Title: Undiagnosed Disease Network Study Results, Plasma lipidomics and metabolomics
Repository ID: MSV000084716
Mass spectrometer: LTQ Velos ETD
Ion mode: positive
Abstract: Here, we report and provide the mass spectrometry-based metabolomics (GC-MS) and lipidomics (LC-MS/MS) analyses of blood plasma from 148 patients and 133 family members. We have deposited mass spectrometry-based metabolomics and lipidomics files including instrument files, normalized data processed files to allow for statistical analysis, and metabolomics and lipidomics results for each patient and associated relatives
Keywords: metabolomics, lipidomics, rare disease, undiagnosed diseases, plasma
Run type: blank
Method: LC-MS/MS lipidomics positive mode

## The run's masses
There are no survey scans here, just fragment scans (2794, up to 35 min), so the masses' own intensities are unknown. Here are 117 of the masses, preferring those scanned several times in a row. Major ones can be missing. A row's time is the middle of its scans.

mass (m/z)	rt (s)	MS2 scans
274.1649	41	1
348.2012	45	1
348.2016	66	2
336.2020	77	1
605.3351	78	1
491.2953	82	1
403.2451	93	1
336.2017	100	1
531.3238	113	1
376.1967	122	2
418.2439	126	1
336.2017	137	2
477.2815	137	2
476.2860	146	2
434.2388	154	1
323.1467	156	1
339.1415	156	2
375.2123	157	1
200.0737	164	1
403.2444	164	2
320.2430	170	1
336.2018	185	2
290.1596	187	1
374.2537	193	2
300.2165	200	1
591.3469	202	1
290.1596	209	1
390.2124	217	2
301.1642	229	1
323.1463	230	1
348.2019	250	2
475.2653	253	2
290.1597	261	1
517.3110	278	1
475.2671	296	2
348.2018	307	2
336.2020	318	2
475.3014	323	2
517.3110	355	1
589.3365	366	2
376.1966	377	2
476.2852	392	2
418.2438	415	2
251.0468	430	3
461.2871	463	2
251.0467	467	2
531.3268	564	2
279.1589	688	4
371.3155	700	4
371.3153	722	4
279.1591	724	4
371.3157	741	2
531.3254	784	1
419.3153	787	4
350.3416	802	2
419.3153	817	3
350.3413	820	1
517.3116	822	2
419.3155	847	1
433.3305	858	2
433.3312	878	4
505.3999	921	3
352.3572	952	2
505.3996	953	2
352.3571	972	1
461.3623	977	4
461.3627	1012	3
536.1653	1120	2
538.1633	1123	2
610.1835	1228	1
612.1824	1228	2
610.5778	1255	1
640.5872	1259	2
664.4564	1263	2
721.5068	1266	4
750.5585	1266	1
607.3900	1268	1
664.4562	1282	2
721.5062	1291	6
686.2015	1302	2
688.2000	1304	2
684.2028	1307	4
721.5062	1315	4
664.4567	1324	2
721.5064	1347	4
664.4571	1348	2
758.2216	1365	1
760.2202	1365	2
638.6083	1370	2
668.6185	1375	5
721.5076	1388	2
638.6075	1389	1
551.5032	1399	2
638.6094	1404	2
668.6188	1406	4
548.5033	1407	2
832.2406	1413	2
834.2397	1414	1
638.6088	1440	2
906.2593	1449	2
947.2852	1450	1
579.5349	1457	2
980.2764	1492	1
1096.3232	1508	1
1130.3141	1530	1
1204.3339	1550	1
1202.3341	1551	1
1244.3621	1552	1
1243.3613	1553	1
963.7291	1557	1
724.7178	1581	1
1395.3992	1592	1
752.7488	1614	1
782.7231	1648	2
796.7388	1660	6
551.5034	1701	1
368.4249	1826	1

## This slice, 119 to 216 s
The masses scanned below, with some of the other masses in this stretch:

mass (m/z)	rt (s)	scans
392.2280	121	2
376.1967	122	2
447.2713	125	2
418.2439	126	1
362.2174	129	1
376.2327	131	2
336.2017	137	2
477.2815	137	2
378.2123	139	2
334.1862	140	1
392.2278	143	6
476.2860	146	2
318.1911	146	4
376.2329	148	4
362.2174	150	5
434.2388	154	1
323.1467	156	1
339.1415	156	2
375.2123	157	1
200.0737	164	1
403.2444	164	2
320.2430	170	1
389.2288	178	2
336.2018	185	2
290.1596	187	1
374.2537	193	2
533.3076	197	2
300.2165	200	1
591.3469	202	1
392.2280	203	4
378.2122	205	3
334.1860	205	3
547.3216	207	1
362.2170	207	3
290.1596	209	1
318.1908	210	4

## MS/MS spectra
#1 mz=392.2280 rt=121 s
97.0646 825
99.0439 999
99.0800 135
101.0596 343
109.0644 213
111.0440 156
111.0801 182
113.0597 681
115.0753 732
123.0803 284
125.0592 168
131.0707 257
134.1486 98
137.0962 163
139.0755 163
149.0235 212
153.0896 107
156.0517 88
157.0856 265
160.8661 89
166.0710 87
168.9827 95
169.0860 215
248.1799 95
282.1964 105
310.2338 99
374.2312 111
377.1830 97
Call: Ion formula probably C18H34NO8+.
Assigned peaks: 169.0860 = C9H13O3+ | 166.0710 = C5H12NO5+ | 157.0856 = C8H13O3+ | 149.0235 = C8H5O3+ | 139.0755 = C8H11O2+ | 137.0962 = C9H13O+ | 131.0707 = C6H11O3+ | 125.0592 = C7H9O2+ | 123.0803 = C8H11O+ | 115.0753 = C6H11O2+ | 113.0597 = C6H9O2+ | 111.0801 = C7H11O+ | 111.0440 = C6H7O2+ | 109.0644 = C7H9O+ | 101.0596 = C5H9O2+ | 99.0800 = C6H11O+ | 99.0439 = C5H7O2+ | 97.0646 = C6H9O+

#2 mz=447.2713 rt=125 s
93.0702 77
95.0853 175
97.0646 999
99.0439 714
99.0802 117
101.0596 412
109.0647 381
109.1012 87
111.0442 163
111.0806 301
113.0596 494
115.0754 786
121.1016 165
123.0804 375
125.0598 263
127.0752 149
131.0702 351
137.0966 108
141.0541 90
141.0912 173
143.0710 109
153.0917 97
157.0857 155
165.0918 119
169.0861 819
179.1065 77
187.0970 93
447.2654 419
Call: By mass alone: 169.0861 C9H13O3+, 157.0857 C8H13O3+, 141.0912 C8H13O2+, 137.0966 C9H13O+, 131.0702 C6H11O3+, 127.0752 C7H11O2+, 125.0598 C7H9O2+, 123.0804 C8H11O+, 121.1016 C9H13+, 115.0754 C6H11O2+, 113.0596 C6H9O2+, 111.0806 C7H11O+, 111.0442 C6H7O2+, 109.1012 C8H13+, 109.0647 C7H9O+, 101.0596 C5H9O2+, 99.0802 C6H11O+, 99.0439 C5H7O2+, 97.0646 C6H9O+, 95.0853 C7H11+, 93.0702 C7H9+. Tentative formulas, best first: C24H40NaO6+, score 0.12.

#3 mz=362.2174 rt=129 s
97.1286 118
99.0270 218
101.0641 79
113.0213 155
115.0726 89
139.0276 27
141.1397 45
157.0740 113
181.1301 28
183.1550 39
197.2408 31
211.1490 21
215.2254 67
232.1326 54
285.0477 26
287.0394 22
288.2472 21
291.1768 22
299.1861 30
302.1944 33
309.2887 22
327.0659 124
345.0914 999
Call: Ion formula C17H32NO7+; adduct and structure open. A better scan would help confirm this. Much of the strong signal is not assigned to this ion.

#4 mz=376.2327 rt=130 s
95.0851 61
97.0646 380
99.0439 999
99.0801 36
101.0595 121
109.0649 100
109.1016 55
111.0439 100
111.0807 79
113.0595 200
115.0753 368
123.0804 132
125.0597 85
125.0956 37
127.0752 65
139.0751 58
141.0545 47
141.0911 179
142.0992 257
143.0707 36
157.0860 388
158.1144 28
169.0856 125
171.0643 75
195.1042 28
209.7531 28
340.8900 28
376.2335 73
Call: Ion formula probably C18H34NO7+. This spectrum alone may not be enough to confirm it.
Assigned peaks: 376.2335 = precursor | 171.0643 = C8H11O4+ | 169.0856 = C9H13O3+ | 157.0860 = C8H13O3+ | 141.0911 = C8H13O2+ | 141.0545 = C7H9O3+ | 139.0751 = C8H11O2+ | 127.0752 = C7H11O2+ | 125.0597 = C7H9O2+ | 123.0804 = C8H11O+ | 115.0753 = C6H11O2+ | 113.0595 = C6H9O2+ | 111.0807 = C7H11O+ | 111.0439 = C6H7O2+ | 109.1016 = C8H13+ | 109.0649 = C7H9O+ | 101.0595 = C5H9O2+ | 99.0439 = C5H7O2+ | 97.0646 = C6H9O+ | 95.0851 = C7H11+

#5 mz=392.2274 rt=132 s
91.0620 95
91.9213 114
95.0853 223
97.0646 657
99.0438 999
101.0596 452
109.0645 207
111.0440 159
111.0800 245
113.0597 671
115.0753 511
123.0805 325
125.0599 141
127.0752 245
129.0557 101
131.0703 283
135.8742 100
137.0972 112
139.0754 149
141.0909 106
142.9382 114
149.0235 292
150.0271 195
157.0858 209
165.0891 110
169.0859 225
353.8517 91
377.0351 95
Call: Ion formula probably C18H34NO8+.
Assigned peaks: 169.0859 = C9H13O3+ | 157.0858 = C8H13O3+ | 149.0235 = C8H5O3+ | 141.0909 = C8H13O2+ | 139.0754 = C8H11O2+ | 131.0703 = C6H11O3+ | 127.0752 = C7H11O2+ | 125.0599 = C7H9O2+ | 123.0805 = C8H11O+ | 115.0753 = C6H11O2+ | 113.0597 = C6H9O2+ | 111.0800 = C7H11O+ | 111.0440 = C6H7O2+ | 109.0645 = C7H9O+ | 101.0596 = C5H9O2+ | 99.0438 = C5H7O2+ | 97.0646 = C6H9O+ | 95.0853 = C7H11+

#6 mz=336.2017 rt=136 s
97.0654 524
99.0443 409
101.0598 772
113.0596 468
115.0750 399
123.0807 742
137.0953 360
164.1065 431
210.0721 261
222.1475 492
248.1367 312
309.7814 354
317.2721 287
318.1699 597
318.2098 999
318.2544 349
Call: Ion formula C15H30NO7+; adduct and structure open. This ion alone may not settle the call.
Assigned peaks: 164.1065 = C10H14NO+ | 137.0953 = C9H13O+ | 123.0807 = C8H11O+ | 115.0750 = C6H11O2+ | 113.0596 = C6H9O2+ | 101.0598 = C5H9O2+ | 99.0443 = C5H7O2+ | 97.0654 = C6H9O+

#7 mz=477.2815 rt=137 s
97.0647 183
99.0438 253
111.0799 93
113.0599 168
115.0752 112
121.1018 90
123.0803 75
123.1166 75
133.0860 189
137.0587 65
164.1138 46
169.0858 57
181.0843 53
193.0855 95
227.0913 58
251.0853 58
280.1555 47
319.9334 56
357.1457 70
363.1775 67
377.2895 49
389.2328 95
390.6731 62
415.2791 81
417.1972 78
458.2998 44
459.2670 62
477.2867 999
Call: By mass alone: 133.0860 C6H13O3+, 123.1166 C9H15+, 123.0803 C8H11O+, 115.0752 C6H11O2+, 113.0599 C6H9O2+, 99.0438 C5H7O2+, 97.0647 C6H9O+. Commonly read as 133.0860 (polyethylene glycol unit), though other structures fit.

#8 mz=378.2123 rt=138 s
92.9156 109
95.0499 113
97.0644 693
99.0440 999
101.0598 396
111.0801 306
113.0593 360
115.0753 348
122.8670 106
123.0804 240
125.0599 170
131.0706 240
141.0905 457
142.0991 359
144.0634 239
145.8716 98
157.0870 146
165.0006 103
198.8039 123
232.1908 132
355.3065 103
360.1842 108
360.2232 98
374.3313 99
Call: Ion formula probably C17H32NO8+. This spectrum alone may not be enough to confirm it.
Assigned peaks: 232.1908 = C12H26NO3+ | 157.0870 = C8H13O3+ | 141.0905 = C8H13O2+ | 131.0706 = C6H11O3+ | 125.0599 = C7H9O2+ | 123.0804 = C8H11O+ | 115.0753 = C6H11O2+ | 113.0593 = C6H9O2+ | 111.0801 = C7H11O+ | 101.0598 = C5H9O2+ | 99.0440 = C5H7O2+ | 97.0644 = C6H9O+ | 95.0499 = C6H7O+

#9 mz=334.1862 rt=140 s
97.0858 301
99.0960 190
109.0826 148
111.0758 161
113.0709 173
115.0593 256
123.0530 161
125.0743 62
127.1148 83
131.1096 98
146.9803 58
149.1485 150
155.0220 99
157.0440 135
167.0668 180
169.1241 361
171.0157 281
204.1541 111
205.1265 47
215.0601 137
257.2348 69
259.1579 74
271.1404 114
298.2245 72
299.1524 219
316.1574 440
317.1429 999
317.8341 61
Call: Ion formula C15H28NO7+; adduct and structure open. A better scan would help confirm this. Much of the strong signal is not assigned to this ion.

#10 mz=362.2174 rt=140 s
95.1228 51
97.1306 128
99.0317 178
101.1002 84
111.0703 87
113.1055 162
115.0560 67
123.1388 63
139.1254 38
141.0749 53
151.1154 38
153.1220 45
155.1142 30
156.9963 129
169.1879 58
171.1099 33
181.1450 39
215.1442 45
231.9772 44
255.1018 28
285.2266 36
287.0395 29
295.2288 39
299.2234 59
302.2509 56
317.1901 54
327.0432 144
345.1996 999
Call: Ion formula C17H32NO7+; adduct and structure open. A better scan would help confirm this. Much of the strong signal is not assigned to this ion.

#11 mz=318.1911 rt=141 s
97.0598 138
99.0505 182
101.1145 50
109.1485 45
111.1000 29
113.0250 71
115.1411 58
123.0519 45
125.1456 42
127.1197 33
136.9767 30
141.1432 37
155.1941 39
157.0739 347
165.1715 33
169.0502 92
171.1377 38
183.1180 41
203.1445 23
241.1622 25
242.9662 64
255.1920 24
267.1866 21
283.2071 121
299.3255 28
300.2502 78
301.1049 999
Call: Ion formula C15H28NO6+; adduct and structure open. A better scan would help confirm this. Much of the strong signal is not assigned to this ion.

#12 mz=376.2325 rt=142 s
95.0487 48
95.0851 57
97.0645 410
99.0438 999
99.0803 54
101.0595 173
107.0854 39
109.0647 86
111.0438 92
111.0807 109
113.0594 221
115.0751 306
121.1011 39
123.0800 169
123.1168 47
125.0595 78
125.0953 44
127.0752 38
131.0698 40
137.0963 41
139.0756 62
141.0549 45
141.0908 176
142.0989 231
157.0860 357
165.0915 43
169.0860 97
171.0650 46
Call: Tentative formulas, best first: C18H34NO7+, score 0.89. Under C18H34NO7+: fragments: 171.0650 C8H11O4+, 169.0860 C9H13O3+, 165.0915 C10H13O2+, 157.0860 C8H13O3+, 141.0908 C8H13O2+, 141.0549 C7H9O3+, 139.0756 C8H11O2+, 137.0963 C9H13O+, 125.0953 C8H13O+, 125.0595 C7H9O2+, 123.1168 C9H15+, 123.0800 C8H11O+, 115.0751 C6H11O2+, 113.0594 C6H9O2+, 111.0807 C7H11O+, 111.0438 C6H7O2+, 109.0647 C7H9O+, 101.0595 C5H9O2+, 99.0803 C6H11O+, 99.0438 C5H7O2+, 97.0645 C6H9O+, 95.0851 C7H11+, 95.0487 C6H7O+.

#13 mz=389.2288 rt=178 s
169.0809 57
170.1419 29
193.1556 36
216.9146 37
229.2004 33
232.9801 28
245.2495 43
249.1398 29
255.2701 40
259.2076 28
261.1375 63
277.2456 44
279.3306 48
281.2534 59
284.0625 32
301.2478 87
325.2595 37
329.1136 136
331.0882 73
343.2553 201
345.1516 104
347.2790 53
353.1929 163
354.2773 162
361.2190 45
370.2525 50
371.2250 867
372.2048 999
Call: Ion formula probably C21H34NaO5+. A better scan would help confirm this. Much of the strong signal is not assigned to this ion.

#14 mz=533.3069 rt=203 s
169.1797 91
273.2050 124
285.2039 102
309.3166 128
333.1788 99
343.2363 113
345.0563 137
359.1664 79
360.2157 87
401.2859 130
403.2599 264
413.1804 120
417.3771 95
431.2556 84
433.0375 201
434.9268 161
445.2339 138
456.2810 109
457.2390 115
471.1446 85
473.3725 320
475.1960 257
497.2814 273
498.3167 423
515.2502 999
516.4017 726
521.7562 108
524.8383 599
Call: Ion formula probably C28H46NaO8+. A better scan would help confirm this. Much of the strong signal is not assigned to this ion.

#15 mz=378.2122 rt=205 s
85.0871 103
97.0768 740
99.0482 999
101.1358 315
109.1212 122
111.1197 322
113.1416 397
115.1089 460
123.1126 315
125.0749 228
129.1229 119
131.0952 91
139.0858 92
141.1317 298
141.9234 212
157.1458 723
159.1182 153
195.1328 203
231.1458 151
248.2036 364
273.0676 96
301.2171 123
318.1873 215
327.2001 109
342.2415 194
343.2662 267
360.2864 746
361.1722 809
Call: Ion formula probably C17H32NO8+. This spectrum alone may not be enough to confirm it. Much of the strong signal is not assigned to this ion.

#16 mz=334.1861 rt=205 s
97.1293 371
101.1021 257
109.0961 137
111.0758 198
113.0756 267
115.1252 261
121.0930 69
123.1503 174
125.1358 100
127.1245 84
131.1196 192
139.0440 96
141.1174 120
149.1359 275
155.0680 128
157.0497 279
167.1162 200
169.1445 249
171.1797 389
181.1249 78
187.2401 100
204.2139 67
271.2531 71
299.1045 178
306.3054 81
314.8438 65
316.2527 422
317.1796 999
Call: Ion formula C15H28NO7+; adduct and structure open. A better scan would help confirm this. Much of the strong signal is not assigned to this ion.

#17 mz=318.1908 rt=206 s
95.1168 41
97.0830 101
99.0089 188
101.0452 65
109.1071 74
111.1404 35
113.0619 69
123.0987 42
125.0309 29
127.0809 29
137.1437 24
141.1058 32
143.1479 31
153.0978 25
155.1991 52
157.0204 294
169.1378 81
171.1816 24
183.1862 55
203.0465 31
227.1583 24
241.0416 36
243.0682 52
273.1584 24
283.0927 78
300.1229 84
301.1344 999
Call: Ion formula C15H28NO6+; adduct and structure open. A better scan would help confirm this. Much of the strong signal is not assigned to this ion.

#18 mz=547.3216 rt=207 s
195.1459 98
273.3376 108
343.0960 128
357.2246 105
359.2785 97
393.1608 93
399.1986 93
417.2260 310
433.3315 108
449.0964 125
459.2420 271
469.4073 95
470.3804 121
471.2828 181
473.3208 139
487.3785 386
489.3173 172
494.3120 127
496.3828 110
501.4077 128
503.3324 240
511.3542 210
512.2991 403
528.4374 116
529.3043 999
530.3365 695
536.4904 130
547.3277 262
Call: Losses from the precursor: CO2 to 503.3324, C2H2O3 to 473.3208.

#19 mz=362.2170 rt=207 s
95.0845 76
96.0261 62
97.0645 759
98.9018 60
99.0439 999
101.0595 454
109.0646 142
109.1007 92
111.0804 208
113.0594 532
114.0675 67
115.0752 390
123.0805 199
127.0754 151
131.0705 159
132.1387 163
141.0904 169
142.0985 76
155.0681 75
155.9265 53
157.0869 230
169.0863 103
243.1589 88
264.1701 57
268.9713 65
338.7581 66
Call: C17H32NO7+; most likely C17H28O7 as [M+NH4]+. No structure assigned.
Assigned peaks: 243.1589 = C13H23O4+ | 169.0863 = C9H13O3+ | 157.0869 = C8H13O3+ | 141.0904 = C8H13O2+ | 131.0705 = C6H11O3+ | 127.0754 = C7H11O2+ | 123.0805 = C8H11O+ | 115.0752 = C6H11O2+ | 113.0594 = C6H9O2+ | 111.0804 = C7H11O+ | 109.1007 = C8H13+ | 109.0646 = C7H9O+ | 101.0595 = C5H9O2+ | 99.0439 = C5H7O2+ | 97.0645 = C6H9O+

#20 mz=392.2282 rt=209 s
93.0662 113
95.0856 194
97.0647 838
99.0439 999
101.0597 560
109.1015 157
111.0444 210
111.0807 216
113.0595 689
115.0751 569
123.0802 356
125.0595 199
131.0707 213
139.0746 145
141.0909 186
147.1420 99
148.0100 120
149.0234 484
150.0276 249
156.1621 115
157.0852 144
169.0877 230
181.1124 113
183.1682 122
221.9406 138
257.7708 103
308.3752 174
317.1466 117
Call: Ion formula probably C18H34NO8+.
Assigned peaks: 317.1466 = C14H23NO7+• | 169.0877 = C12H11N+• | 157.0852 = C8H13O3+ | 149.0234 = C8H5O3+ | 141.0909 = C8H13O2+ | 139.0746 = C8H11O2+ | 131.0707 = C6H11O3+ | 125.0595 = C7H9O2+ | 123.0802 = C8H11O+ | 115.0751 = C6H11O2+ | 113.0595 = C6H9O2+ | 111.0807 = C7H11O+ | 111.0444 = C6H7O2+ | 109.1015 = C8H13+ | 101.0597 = C5H9O2+ | 99.0439 = C5H7O2+ | 97.0647 = C6H9O+ | 95.0856 = C7H11+

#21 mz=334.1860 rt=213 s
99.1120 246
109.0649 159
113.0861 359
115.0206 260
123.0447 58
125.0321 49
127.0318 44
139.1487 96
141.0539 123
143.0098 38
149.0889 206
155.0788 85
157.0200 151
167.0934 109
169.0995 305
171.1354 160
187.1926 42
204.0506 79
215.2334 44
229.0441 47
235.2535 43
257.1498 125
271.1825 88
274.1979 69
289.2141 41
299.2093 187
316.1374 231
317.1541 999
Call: Ion formula C15H28NO7+; adduct and structure open. A better scan would help confirm this. Much of the strong signal is not assigned to this ion.

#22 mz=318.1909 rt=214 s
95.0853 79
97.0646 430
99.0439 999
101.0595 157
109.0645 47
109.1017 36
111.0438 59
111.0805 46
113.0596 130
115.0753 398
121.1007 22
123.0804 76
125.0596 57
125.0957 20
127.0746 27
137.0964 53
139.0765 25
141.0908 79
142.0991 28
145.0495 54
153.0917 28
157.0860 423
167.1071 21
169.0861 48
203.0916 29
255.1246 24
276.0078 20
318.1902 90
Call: C15H28NO6+; most likely C15H24O6 as [M+NH4]+. No structure assigned.
Assigned peaks: 318.1902 = precursor | 169.0861 = C9H13O3+ | 157.0860 = C8H13O3+ | 145.0495 = C6H9O4+ | 141.0908 = C8H13O2+ | 137.0964 = C9H13O+ | 125.0596 = C7H9O2+ | 123.0804 = C8H11O+ | 115.0753 = C6H11O2+ | 113.0596 = C6H9O2+ | 111.0805 = C7H11O+ | 111.0438 = C6H7O2+ | 109.0645 = C7H9O+ | 101.0595 = C5H9O2+ | 99.0439 = C5H7O2+ | 97.0646 = C6H9O+ | 95.0853 = C7H11+
Chance of each structure for C15H24O6 [M+NH4]+: CC=COC1C(C2COC(C)(C)O2)OC2OC(C)(C)OC21 11% | other 89%

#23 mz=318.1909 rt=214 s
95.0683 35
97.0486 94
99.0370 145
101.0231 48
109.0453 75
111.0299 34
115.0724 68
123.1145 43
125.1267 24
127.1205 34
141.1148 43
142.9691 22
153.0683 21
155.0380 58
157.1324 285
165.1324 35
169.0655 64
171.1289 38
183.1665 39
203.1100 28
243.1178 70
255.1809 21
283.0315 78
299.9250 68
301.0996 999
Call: Ion formula C15H28NO6+; adduct and structure open. A better scan would help confirm this. Much of the strong signal is not assigned to this ion.

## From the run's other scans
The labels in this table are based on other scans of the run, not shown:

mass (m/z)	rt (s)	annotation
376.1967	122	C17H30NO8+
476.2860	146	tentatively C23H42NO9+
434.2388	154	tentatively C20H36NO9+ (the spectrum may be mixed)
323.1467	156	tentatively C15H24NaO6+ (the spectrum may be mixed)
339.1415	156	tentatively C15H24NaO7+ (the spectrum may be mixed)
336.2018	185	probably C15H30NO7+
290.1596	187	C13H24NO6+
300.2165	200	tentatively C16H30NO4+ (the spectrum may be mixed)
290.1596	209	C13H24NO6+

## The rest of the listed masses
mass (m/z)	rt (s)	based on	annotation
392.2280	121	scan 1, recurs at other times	tentatively C18H34NO8+ (perhaps background, or a peak's tail)
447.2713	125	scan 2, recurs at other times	no label (perhaps background, or a peak's tail)
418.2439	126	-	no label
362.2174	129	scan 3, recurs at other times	probably C17H32NO7+ (the spectrum may be mixed) (perhaps background, or a peak's tail)
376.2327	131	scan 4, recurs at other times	tentatively C18H34NO7+ (perhaps background, or a peak's tail)
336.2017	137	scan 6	probably C15H30NO7+
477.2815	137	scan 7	no label
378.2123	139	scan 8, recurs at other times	tentatively C17H32NO8+ (perhaps background, or a peak's tail)
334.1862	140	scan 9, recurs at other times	probably C15H28NO7+ (the spectrum may be mixed) (perhaps background, or a peak's tail)
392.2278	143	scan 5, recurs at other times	tentatively C18H34NO8+ (perhaps background, or a peak's tail)
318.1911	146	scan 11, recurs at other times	probably C15H28NO6+ (the spectrum may be mixed) (perhaps background, or a peak's tail)
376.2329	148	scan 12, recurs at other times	no label (perhaps background, or a peak's tail)
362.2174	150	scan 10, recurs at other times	probably C17H32NO7+ (the spectrum may be mixed) (perhaps background, or a peak's tail)
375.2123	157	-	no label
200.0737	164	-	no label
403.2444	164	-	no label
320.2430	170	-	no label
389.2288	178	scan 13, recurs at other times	tentatively C21H34NaO5+ (the spectrum may be mixed) (perhaps background, or a peak's tail)
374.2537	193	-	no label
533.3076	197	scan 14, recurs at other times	tentatively C28H46NaO8+ (the spectrum may be mixed) (perhaps background, or a peak's tail)
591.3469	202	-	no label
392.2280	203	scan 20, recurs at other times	tentatively C18H34NO8+ (perhaps background, or a peak's tail)
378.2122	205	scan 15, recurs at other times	tentatively C17H32NO8+ (the spectrum may be mixed) (perhaps background, or a peak's tail)
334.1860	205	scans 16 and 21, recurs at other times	probably C15H28NO7+ (the spectrum may be mixed) (perhaps background, or a peak's tail)
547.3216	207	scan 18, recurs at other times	no label (perhaps background, or a peak's tail)
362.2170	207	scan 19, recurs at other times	probably C17H28O7 [M+NH4]+ (perhaps background, or a peak's tail)
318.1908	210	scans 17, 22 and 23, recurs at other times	probably C15H24O6 [M+NH4]+ (perhaps background, or a peak's tail)